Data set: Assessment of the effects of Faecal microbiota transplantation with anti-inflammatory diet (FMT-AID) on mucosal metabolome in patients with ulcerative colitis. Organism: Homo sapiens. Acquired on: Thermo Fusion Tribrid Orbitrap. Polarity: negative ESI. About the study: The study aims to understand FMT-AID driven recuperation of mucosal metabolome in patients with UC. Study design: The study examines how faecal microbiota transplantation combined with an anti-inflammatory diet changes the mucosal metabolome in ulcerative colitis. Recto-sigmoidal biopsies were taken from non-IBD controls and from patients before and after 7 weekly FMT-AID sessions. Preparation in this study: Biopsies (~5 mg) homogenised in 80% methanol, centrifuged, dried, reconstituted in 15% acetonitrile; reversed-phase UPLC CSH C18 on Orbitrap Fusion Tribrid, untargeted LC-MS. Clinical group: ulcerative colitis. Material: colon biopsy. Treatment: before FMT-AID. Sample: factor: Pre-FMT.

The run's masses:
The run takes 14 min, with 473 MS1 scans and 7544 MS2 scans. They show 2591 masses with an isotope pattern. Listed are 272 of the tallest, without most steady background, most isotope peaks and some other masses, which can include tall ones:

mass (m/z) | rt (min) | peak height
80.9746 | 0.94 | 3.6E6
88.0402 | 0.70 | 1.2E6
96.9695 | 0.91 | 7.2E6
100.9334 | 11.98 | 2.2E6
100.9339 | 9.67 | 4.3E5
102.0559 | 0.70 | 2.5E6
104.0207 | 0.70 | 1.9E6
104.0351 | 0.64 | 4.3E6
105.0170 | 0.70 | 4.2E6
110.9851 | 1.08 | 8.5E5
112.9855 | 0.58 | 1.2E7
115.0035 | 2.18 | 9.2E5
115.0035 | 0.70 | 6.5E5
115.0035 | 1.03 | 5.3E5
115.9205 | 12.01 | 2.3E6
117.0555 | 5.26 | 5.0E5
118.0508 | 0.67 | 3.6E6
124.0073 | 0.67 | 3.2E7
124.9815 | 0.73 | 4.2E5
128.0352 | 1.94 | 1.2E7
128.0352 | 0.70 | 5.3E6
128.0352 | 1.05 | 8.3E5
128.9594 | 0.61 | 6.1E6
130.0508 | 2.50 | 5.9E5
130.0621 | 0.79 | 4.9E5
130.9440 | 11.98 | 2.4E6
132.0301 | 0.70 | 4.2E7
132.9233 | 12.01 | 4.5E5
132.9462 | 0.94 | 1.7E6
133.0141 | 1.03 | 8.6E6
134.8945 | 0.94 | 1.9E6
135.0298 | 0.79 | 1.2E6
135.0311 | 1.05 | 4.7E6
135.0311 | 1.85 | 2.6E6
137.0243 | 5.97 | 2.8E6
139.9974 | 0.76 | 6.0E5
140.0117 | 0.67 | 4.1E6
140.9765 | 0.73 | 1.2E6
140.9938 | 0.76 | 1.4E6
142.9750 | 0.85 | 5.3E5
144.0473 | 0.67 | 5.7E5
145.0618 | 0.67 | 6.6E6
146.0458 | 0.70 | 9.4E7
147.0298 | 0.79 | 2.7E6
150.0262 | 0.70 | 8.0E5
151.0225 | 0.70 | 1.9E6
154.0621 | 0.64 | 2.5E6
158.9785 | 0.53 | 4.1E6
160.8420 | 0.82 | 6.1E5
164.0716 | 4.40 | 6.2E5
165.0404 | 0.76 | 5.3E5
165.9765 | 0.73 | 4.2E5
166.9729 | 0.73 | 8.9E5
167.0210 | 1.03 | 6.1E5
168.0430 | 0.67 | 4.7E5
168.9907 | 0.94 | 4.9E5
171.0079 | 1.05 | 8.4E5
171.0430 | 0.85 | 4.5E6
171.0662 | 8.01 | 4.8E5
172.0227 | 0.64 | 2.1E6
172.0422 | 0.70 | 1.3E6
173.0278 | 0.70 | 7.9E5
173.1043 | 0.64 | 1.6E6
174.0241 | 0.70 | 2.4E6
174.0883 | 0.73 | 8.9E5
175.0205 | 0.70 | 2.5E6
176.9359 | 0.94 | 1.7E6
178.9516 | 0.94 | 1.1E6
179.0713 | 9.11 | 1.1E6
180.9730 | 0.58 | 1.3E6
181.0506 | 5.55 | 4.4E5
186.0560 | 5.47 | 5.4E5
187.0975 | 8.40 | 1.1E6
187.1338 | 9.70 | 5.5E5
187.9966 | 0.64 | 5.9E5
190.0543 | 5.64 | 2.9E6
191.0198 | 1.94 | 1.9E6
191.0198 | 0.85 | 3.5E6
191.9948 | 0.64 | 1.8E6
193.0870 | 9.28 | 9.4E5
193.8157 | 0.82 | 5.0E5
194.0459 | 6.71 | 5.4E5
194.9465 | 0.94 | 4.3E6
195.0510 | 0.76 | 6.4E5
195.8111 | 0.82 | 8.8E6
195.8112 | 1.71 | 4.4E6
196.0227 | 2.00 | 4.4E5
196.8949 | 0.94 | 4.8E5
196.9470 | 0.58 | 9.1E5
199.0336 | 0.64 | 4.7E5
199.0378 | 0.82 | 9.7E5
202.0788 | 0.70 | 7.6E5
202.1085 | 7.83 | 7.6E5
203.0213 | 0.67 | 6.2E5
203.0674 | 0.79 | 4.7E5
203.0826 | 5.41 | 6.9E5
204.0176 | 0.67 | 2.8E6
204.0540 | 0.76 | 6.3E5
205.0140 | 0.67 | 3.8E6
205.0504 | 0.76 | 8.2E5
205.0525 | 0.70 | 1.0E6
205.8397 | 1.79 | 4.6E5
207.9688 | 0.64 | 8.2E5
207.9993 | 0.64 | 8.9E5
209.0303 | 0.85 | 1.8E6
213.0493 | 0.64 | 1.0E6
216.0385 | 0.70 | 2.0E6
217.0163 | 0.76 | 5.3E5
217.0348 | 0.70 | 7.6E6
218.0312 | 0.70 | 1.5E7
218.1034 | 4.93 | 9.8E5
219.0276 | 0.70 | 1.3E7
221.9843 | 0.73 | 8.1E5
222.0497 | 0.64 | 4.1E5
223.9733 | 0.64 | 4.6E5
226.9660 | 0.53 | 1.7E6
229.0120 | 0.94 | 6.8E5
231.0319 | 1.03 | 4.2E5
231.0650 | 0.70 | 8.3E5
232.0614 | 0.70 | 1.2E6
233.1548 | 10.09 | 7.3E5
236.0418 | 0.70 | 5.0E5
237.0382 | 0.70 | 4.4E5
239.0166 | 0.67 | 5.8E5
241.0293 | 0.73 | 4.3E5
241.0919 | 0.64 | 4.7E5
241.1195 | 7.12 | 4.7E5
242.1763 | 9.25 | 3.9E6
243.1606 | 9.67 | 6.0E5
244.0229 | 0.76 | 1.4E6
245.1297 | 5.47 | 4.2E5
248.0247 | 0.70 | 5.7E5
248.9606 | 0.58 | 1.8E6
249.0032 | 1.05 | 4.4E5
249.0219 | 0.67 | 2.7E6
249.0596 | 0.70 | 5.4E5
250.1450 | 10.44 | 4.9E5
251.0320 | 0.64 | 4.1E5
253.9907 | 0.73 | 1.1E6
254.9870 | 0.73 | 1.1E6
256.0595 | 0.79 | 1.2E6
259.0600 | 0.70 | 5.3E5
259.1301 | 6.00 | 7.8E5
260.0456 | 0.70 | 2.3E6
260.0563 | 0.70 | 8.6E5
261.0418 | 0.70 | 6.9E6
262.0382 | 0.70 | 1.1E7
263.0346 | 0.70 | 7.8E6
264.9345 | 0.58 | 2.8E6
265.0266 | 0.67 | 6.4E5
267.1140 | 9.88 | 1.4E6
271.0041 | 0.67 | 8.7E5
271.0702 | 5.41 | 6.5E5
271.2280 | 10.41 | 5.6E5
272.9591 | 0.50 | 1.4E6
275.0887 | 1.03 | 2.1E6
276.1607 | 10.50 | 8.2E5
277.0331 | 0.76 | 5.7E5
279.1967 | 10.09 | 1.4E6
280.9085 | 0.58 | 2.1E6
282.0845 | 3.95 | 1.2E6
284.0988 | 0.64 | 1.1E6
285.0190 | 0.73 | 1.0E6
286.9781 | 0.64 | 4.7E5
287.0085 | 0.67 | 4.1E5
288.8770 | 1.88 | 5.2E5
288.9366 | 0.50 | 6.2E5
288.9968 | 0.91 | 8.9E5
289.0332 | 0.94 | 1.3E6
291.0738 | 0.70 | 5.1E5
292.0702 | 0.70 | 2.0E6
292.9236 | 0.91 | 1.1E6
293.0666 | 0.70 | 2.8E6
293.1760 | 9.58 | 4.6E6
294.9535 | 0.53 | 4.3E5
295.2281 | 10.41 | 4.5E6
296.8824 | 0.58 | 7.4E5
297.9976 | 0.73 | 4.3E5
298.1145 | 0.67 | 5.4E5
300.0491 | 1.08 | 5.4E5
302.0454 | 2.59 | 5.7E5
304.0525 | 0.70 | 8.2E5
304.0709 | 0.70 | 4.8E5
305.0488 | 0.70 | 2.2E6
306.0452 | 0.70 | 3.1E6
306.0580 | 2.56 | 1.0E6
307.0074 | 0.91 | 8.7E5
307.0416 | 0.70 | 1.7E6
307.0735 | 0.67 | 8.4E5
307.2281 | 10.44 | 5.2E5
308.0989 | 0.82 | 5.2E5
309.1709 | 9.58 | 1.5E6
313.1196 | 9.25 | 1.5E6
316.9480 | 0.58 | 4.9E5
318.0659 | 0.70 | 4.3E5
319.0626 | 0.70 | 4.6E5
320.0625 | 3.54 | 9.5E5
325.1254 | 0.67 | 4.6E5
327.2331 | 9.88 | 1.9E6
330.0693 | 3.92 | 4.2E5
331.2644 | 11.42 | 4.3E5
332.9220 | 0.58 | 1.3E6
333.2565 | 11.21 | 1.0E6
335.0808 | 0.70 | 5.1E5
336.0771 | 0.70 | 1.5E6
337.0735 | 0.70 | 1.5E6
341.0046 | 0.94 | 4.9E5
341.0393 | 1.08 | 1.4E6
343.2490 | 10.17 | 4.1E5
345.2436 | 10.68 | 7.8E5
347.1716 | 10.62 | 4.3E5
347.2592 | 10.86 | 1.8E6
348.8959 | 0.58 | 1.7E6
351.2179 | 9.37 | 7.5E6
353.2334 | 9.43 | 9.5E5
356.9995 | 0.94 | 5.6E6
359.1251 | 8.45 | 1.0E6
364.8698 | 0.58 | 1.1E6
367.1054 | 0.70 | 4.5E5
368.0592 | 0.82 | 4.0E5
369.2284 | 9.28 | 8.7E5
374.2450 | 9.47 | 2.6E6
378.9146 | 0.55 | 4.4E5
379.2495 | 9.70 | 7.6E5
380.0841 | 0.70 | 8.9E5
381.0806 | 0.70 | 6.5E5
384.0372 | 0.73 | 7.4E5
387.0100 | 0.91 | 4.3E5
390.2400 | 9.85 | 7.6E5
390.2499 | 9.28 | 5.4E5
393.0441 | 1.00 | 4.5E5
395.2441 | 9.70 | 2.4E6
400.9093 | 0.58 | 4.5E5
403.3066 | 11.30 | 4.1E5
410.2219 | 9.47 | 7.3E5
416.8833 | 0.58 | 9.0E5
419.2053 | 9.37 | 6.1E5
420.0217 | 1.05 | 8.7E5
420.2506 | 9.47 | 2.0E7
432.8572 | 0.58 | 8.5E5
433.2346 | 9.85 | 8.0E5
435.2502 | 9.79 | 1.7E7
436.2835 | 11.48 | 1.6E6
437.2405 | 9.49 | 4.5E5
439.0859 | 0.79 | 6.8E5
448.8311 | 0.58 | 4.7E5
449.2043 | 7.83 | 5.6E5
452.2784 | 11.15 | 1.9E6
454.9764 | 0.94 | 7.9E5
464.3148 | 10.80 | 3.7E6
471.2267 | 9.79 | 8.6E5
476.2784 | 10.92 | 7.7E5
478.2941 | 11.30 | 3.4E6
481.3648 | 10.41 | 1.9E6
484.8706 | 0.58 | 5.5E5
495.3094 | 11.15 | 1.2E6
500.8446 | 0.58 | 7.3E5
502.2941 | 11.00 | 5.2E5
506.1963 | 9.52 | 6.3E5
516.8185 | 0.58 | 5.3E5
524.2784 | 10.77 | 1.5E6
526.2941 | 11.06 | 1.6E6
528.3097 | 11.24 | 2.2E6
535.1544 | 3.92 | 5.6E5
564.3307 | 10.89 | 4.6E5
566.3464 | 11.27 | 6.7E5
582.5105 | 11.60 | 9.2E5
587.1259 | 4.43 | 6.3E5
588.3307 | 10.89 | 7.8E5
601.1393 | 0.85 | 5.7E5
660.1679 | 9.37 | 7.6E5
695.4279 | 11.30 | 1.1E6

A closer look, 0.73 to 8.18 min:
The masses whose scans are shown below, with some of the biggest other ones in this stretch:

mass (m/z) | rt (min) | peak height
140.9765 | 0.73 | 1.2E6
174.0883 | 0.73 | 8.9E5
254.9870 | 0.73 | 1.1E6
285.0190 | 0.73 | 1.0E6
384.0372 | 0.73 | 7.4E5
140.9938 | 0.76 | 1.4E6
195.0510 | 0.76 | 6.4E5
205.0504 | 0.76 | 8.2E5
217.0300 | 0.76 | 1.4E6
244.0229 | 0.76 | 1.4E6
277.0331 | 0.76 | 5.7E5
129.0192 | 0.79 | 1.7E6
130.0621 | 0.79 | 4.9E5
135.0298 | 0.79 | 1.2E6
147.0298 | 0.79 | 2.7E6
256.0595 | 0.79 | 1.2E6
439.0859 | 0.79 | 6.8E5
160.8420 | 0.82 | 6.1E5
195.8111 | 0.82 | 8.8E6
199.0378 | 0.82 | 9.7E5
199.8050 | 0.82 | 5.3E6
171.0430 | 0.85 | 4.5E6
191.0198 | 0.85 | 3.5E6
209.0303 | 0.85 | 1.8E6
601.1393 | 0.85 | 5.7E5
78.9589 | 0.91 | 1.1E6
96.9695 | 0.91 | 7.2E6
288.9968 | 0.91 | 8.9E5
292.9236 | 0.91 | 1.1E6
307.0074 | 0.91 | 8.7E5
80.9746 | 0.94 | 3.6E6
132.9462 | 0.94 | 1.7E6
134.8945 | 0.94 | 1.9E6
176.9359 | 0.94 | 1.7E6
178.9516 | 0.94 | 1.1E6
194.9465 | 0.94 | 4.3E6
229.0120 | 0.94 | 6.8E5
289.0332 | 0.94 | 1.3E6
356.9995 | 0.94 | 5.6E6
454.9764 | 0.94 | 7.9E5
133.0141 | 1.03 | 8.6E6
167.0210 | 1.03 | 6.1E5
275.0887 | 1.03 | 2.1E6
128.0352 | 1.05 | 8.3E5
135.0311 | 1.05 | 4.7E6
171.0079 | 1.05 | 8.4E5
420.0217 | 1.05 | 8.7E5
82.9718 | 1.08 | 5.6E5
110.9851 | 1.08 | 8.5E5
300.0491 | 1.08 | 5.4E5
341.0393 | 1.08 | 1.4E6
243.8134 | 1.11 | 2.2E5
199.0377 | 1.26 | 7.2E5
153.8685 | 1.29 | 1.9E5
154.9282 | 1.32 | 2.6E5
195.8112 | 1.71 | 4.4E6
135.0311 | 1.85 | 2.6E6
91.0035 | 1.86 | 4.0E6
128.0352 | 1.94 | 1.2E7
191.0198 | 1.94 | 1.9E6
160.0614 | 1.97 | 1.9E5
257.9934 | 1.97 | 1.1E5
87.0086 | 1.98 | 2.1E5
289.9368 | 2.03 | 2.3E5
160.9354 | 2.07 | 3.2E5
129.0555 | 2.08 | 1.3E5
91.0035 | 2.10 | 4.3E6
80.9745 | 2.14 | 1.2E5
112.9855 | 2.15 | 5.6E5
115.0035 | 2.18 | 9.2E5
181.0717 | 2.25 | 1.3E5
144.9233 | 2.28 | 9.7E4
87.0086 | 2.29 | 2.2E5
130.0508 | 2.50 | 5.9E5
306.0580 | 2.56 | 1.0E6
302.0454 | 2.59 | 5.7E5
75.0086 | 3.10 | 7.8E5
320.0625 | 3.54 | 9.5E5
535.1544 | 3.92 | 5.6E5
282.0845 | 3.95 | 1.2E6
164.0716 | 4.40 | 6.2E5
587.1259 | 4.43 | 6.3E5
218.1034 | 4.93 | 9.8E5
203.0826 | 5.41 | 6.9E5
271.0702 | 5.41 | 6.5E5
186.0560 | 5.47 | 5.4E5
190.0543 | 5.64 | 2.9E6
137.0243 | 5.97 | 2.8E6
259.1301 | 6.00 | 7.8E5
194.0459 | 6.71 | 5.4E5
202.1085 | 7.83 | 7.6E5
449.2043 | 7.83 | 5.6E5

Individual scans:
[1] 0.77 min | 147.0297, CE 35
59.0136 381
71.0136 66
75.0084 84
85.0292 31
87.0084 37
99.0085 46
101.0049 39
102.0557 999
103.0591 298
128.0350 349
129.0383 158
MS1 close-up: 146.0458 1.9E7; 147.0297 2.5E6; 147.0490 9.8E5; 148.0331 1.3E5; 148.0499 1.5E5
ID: Ion formula C5H7O5-; adduct and structure open. Much of the strong signal is not assigned to this ion.

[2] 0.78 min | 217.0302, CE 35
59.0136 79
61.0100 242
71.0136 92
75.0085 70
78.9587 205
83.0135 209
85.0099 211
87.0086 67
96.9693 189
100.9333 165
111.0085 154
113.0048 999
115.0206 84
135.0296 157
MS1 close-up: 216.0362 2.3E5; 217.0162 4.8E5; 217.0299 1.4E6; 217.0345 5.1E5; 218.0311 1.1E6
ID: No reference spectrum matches. No confident formula.

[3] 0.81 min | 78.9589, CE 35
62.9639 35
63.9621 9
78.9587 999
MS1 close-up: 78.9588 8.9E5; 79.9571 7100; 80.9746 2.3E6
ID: Ion formula O3P-; adduct and structure open. May be an in-source fragment.

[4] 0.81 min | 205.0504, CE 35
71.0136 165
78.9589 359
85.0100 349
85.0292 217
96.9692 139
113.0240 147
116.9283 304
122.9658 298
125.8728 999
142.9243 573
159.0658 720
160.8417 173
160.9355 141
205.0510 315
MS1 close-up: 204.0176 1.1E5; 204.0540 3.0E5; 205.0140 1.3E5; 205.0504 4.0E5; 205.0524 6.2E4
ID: Best ion formula, uncertain: C11H9O4-. This scan alone may not settle the call. Much of the strong signal is not assigned to this ion.

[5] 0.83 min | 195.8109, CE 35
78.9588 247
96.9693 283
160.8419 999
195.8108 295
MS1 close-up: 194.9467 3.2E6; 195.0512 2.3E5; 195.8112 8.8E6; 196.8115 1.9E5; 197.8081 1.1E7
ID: Reads as inorganic or metal-containing ion.

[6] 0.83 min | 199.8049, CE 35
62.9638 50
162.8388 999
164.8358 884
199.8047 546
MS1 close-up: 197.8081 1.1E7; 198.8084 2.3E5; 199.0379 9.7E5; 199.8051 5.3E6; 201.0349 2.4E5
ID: Reads as inorganic or metal-containing ion. This scan alone may not settle the call.

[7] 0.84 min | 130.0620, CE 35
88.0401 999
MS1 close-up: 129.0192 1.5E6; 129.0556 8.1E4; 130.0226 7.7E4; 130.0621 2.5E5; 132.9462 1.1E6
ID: Ion C4H8N3O2-, likely [M-H]- of C4H9N3O2; structure open. This scan alone may not settle the call.
Assigned peaks:
- 88.0401 C3H6NO2-
Possible structures for C4H9N3O2 [M-H]- (probability):
- Creatine, CN(CC(=O)O)C(=N)N 0.32
- none of these 0.68

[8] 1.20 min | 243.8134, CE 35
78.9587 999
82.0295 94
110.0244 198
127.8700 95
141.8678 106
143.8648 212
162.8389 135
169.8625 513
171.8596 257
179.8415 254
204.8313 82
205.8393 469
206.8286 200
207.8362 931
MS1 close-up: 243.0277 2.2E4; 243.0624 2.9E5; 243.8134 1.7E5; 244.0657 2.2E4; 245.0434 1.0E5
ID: Reads as inorganic or metal-containing ion.

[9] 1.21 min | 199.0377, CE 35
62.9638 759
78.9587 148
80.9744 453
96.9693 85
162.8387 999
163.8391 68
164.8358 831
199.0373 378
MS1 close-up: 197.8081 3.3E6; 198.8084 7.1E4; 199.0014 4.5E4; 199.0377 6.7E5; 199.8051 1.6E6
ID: Ion C5H12O6P-, likely [M-H]- of C5H13O6P; structure open. Much of the strong signal is not assigned to this ion.

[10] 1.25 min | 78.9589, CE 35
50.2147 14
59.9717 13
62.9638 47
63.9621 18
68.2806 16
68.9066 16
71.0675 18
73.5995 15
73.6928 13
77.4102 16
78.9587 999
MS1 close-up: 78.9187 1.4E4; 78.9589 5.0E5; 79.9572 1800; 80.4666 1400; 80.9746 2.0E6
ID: Ion formula O3P-; adduct and structure open. May be an in-source fragment.

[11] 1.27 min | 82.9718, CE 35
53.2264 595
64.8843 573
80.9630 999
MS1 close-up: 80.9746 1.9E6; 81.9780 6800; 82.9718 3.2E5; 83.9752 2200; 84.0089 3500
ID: Reads as inorganic or metal-containing ion. This scan alone may not settle the call.

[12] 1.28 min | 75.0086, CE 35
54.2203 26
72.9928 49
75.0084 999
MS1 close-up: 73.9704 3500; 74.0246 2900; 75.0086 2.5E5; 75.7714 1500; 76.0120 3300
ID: Ion formula C2H3O3-; adduct and structure open. This scan alone may not settle the call.

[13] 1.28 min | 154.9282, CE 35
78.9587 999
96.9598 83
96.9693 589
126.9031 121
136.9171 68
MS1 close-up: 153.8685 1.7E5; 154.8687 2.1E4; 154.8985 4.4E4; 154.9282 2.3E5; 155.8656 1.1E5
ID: Reads as inorganic or metal-containing ion.

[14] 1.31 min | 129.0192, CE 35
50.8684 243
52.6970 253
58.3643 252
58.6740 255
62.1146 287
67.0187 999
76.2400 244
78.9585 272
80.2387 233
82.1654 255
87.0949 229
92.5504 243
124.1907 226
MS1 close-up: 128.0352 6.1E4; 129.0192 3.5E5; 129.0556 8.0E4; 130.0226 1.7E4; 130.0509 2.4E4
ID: Ion formula C5H5O4-; adduct and structure open. Much of the strong signal is not assigned to this ion.

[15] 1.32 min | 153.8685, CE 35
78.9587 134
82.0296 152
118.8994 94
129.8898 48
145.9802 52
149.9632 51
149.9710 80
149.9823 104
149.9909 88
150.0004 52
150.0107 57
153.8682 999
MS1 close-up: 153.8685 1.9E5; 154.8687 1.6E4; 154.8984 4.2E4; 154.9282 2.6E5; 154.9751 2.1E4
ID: Reads as inorganic or metal-containing ion. This scan alone may not settle the call.

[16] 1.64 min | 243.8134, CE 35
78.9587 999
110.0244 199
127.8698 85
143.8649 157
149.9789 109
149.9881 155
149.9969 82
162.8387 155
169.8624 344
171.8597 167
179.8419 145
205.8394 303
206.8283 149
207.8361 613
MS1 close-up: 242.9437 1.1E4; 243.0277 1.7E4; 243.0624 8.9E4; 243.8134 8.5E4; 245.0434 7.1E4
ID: Reads as inorganic or metal-containing ion.

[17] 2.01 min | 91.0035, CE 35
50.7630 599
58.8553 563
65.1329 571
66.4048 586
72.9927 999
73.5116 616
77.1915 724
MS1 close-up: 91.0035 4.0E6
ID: Best ion formula, uncertain: C2H3O4-. This scan alone may not settle the call. Much of the strong signal is not assigned to this ion.

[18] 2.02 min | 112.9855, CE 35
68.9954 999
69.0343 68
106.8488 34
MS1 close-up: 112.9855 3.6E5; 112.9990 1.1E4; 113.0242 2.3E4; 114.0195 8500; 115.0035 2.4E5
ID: Likely Trifluoroacetic acid, O=C(O)C(F)(F)F (C2HF3O2, [M-H]-). Likely class: Carboxylic acids and derivatives.
Assigned peaks:
- 68.9954 CF3-
Possible structures for C2HF3O2 [M-H]- (probability):
- Trifluoroacetic acid, O=C(O)C(F)(F)F 0.79
- none of these 0.21

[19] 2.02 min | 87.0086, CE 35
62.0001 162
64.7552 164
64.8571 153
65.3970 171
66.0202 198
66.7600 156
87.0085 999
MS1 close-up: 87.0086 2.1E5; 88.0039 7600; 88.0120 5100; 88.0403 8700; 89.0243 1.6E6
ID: Best ion formula, uncertain: C3H3O3-. This scan alone may not settle the call.

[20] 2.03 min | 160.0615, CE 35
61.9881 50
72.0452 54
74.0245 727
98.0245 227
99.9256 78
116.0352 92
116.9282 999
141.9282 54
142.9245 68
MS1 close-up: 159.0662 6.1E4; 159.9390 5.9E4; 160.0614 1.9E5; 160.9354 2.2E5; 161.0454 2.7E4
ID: Ion formula C6H10NO4-; adduct and structure open. Much of the strong signal is not assigned to this ion.

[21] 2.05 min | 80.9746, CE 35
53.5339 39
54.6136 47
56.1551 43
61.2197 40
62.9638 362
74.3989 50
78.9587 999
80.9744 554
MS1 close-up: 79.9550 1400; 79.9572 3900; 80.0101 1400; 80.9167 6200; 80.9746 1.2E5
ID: Ion formula H2O3P-; adduct and structure open. May be an in-source fragment.

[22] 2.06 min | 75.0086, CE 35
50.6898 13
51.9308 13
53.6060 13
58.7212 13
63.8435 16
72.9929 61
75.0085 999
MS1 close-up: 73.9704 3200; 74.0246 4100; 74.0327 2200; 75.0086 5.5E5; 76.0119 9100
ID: Best ion formula, uncertain: C2H3O3-.

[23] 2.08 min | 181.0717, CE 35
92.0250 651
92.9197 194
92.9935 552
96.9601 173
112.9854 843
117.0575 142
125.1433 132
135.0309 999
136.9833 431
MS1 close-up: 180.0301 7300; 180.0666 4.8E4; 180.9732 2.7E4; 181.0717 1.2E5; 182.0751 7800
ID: Best ion formula, uncertain: C6H13O6-. This scan alone may not settle the call. Much of the strong signal is not assigned to this ion.

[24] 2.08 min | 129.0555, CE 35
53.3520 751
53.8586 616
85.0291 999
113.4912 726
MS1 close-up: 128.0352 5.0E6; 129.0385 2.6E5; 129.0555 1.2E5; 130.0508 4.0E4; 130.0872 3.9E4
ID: Ion formula C6H9O3-; adduct and structure open. This scan alone may not settle the call. The spectrum may be mixed.

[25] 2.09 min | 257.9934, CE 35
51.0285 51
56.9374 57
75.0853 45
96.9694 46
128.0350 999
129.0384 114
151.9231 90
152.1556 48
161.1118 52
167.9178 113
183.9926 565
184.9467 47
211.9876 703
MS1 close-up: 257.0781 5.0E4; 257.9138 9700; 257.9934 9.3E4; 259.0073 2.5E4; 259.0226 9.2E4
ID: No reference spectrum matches. Formula candidates: C5H10NO7P2- 0.45. Losses from the precursor: CH2O2 to 211.9876, C2H2O3 to 183.9926.

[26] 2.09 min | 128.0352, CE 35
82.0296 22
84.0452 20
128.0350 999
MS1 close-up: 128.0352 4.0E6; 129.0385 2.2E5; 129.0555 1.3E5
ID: Ion formula C5H6NO3-; adduct and structure open. Likely class: Carboxylic acids and derivatives.
Assigned peaks:
- 82.0296 C4H4NO-
- 84.0452 C4H6NO-
- 128.0350 C5H6NO3- (precursor)

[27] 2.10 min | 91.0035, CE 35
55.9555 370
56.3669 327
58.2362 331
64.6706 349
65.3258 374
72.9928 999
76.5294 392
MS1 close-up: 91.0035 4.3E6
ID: Best ion formula, uncertain: C2H3O4-. This scan alone may not settle the call. Much of the strong signal is not assigned to this ion.

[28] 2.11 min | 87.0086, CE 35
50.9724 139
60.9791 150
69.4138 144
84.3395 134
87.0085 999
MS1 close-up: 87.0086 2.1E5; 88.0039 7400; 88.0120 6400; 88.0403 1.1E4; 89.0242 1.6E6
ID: Best ion formula, uncertain: C3H3O3-. This scan alone may not settle the call.

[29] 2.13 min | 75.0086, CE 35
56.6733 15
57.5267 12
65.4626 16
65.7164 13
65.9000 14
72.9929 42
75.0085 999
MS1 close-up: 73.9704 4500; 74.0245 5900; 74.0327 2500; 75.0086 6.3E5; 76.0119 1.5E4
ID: Ion formula C2H3O3-; adduct and structure open. This scan alone may not settle the call.

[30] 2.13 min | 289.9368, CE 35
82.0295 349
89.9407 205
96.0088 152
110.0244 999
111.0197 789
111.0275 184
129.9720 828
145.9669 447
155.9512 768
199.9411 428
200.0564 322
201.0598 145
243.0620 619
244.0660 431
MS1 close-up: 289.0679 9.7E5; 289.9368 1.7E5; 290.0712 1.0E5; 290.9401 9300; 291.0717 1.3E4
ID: Reads as inorganic or metal-containing ion. This scan alone may not settle the call.

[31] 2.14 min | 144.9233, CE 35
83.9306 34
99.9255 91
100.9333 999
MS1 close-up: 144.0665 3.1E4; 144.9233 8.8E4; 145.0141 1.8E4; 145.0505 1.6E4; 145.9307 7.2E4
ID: Reads as inorganic or metal-containing ion.

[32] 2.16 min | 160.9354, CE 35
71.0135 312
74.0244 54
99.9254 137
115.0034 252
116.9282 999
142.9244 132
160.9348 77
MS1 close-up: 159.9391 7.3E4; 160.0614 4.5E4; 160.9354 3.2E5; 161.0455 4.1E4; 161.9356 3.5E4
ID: Reads as iron adduct ion (FeCH3N3OS-).

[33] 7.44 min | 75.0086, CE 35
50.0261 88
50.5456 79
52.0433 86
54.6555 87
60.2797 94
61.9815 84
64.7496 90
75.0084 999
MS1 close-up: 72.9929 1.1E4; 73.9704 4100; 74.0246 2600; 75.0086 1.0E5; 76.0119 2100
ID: Ion formula C2H3O3-; adduct and structure open. This scan alone may not settle the call.

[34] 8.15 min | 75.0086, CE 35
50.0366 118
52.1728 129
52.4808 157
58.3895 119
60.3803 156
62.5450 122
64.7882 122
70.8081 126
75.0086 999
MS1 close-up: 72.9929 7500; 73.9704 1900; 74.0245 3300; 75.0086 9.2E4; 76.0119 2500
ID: Ion formula C2H3O3-; adduct and structure open. May be an in-source fragment.

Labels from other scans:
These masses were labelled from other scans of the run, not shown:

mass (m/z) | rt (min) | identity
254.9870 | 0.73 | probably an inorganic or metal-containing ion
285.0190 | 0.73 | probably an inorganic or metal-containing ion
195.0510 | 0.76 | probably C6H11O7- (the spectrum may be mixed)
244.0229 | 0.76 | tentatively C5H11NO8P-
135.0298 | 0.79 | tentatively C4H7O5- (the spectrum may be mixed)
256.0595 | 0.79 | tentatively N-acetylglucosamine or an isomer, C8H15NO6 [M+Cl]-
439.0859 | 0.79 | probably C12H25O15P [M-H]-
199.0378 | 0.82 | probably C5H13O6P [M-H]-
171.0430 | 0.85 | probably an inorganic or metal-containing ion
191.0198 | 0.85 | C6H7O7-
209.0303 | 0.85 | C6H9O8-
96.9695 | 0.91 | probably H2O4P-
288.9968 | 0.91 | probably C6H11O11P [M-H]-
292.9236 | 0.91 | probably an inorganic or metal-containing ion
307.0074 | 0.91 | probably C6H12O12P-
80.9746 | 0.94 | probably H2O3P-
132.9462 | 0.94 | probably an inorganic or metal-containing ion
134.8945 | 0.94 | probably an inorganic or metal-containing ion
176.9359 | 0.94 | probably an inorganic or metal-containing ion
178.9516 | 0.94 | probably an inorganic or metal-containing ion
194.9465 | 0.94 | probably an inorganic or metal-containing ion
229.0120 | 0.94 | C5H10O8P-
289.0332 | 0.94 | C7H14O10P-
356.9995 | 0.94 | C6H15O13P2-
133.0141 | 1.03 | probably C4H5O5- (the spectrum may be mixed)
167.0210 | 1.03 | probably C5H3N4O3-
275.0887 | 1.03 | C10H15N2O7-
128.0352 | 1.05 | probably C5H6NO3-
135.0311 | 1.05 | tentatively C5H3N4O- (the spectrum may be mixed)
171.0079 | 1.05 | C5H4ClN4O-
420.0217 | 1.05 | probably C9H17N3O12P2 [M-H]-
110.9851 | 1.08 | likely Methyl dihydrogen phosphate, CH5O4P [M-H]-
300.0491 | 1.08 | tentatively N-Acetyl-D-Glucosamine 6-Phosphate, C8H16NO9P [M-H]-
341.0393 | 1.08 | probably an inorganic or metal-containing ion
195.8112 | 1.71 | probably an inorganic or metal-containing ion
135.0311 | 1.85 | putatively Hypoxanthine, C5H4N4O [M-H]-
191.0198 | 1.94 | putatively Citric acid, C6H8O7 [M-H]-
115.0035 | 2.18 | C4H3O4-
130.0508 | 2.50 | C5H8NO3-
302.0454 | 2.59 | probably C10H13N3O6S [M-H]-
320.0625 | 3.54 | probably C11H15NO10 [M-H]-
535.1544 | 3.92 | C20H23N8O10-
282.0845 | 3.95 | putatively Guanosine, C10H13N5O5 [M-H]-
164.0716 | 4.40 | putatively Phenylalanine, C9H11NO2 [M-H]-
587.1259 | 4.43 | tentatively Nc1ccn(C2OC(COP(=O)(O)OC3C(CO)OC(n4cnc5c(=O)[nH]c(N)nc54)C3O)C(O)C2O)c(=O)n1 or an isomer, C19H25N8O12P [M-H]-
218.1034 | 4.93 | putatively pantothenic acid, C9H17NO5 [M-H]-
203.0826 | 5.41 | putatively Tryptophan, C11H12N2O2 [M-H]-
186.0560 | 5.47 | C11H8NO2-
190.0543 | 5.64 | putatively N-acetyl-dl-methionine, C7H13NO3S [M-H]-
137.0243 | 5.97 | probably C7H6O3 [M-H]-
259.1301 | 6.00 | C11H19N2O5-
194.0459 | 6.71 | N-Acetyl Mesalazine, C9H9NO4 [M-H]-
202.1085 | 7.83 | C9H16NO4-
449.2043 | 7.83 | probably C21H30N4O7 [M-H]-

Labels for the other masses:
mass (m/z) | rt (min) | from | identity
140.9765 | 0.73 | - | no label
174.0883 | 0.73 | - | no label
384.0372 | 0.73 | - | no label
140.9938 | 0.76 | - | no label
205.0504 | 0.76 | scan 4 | tentatively C11H9O4- (the spectrum may be mixed)
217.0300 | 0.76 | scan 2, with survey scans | probably an isotope peak of 215.0328
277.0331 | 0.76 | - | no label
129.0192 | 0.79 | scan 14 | probably C5H5O4- (the spectrum may be mixed)
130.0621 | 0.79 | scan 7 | probably C4H9N3O2 [M-H]-
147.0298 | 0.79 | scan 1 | probably C5H7O5- (the spectrum may be mixed)
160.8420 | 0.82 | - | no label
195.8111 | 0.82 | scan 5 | probably an inorganic or metal-containing ion
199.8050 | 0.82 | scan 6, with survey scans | probably an isotope peak of 197.8080
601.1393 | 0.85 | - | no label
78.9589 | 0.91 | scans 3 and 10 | probably O3P-
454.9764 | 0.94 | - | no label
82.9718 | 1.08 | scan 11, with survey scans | probably an isotope peak of 80.9746
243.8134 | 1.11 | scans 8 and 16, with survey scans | probably an isotope peak of 241.8163
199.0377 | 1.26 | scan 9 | probably C5H13O6P [M-H]- (the spectrum may be mixed)
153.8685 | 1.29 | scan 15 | probably an inorganic or metal-containing ion
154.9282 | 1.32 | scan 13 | probably an inorganic or metal-containing ion
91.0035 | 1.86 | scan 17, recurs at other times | tentatively C2H3O4- (the spectrum may be mixed) (perhaps background, or a peak's tail)
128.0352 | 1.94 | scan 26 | C5H6NO3-
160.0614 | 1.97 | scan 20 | probably C6H10NO4- (the spectrum may be mixed)
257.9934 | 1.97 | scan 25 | no label
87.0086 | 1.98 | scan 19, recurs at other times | tentatively C3H3O3- (perhaps background, or a peak's tail)
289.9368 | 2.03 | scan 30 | probably an inorganic or metal-containing ion
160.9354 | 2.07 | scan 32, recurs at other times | probably an iron adduct ion (perhaps background, or a peak's tail)
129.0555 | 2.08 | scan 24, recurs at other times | probably C6H9O3- (the spectrum may be mixed) (perhaps background, or a peak's tail)
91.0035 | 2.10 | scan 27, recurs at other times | tentatively C2H3O4- (the spectrum may be mixed) (perhaps background, or a peak's tail)
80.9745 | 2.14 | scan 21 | probably H2O3P-
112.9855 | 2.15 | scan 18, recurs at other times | likely Trifluoroacetic acid, C2HF3O2 [M-H]-, usually a lab contaminant (perhaps background, or a peak's tail)
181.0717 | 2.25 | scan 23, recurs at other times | tentatively C6H13O6- (the spectrum may be mixed) (perhaps background, or a peak's tail)
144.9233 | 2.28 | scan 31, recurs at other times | probably an inorganic or metal-containing ion (perhaps background, or a peak's tail)
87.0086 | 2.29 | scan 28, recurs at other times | tentatively C3H3O3- (perhaps background, or a peak's tail)
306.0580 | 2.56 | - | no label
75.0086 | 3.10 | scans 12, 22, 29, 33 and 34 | probably C2H3O3-
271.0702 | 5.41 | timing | probably [M-H+HCOONa]- of the molecule that gives 203.0826 (putatively Tryptophan)

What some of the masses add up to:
- At 5.41 min, 2 masses probably come from one molecule, putatively Tryptophan (C11H12N2O2): 203.0826 [M-H]- and 271.0702 [M-H+HCOONa]-.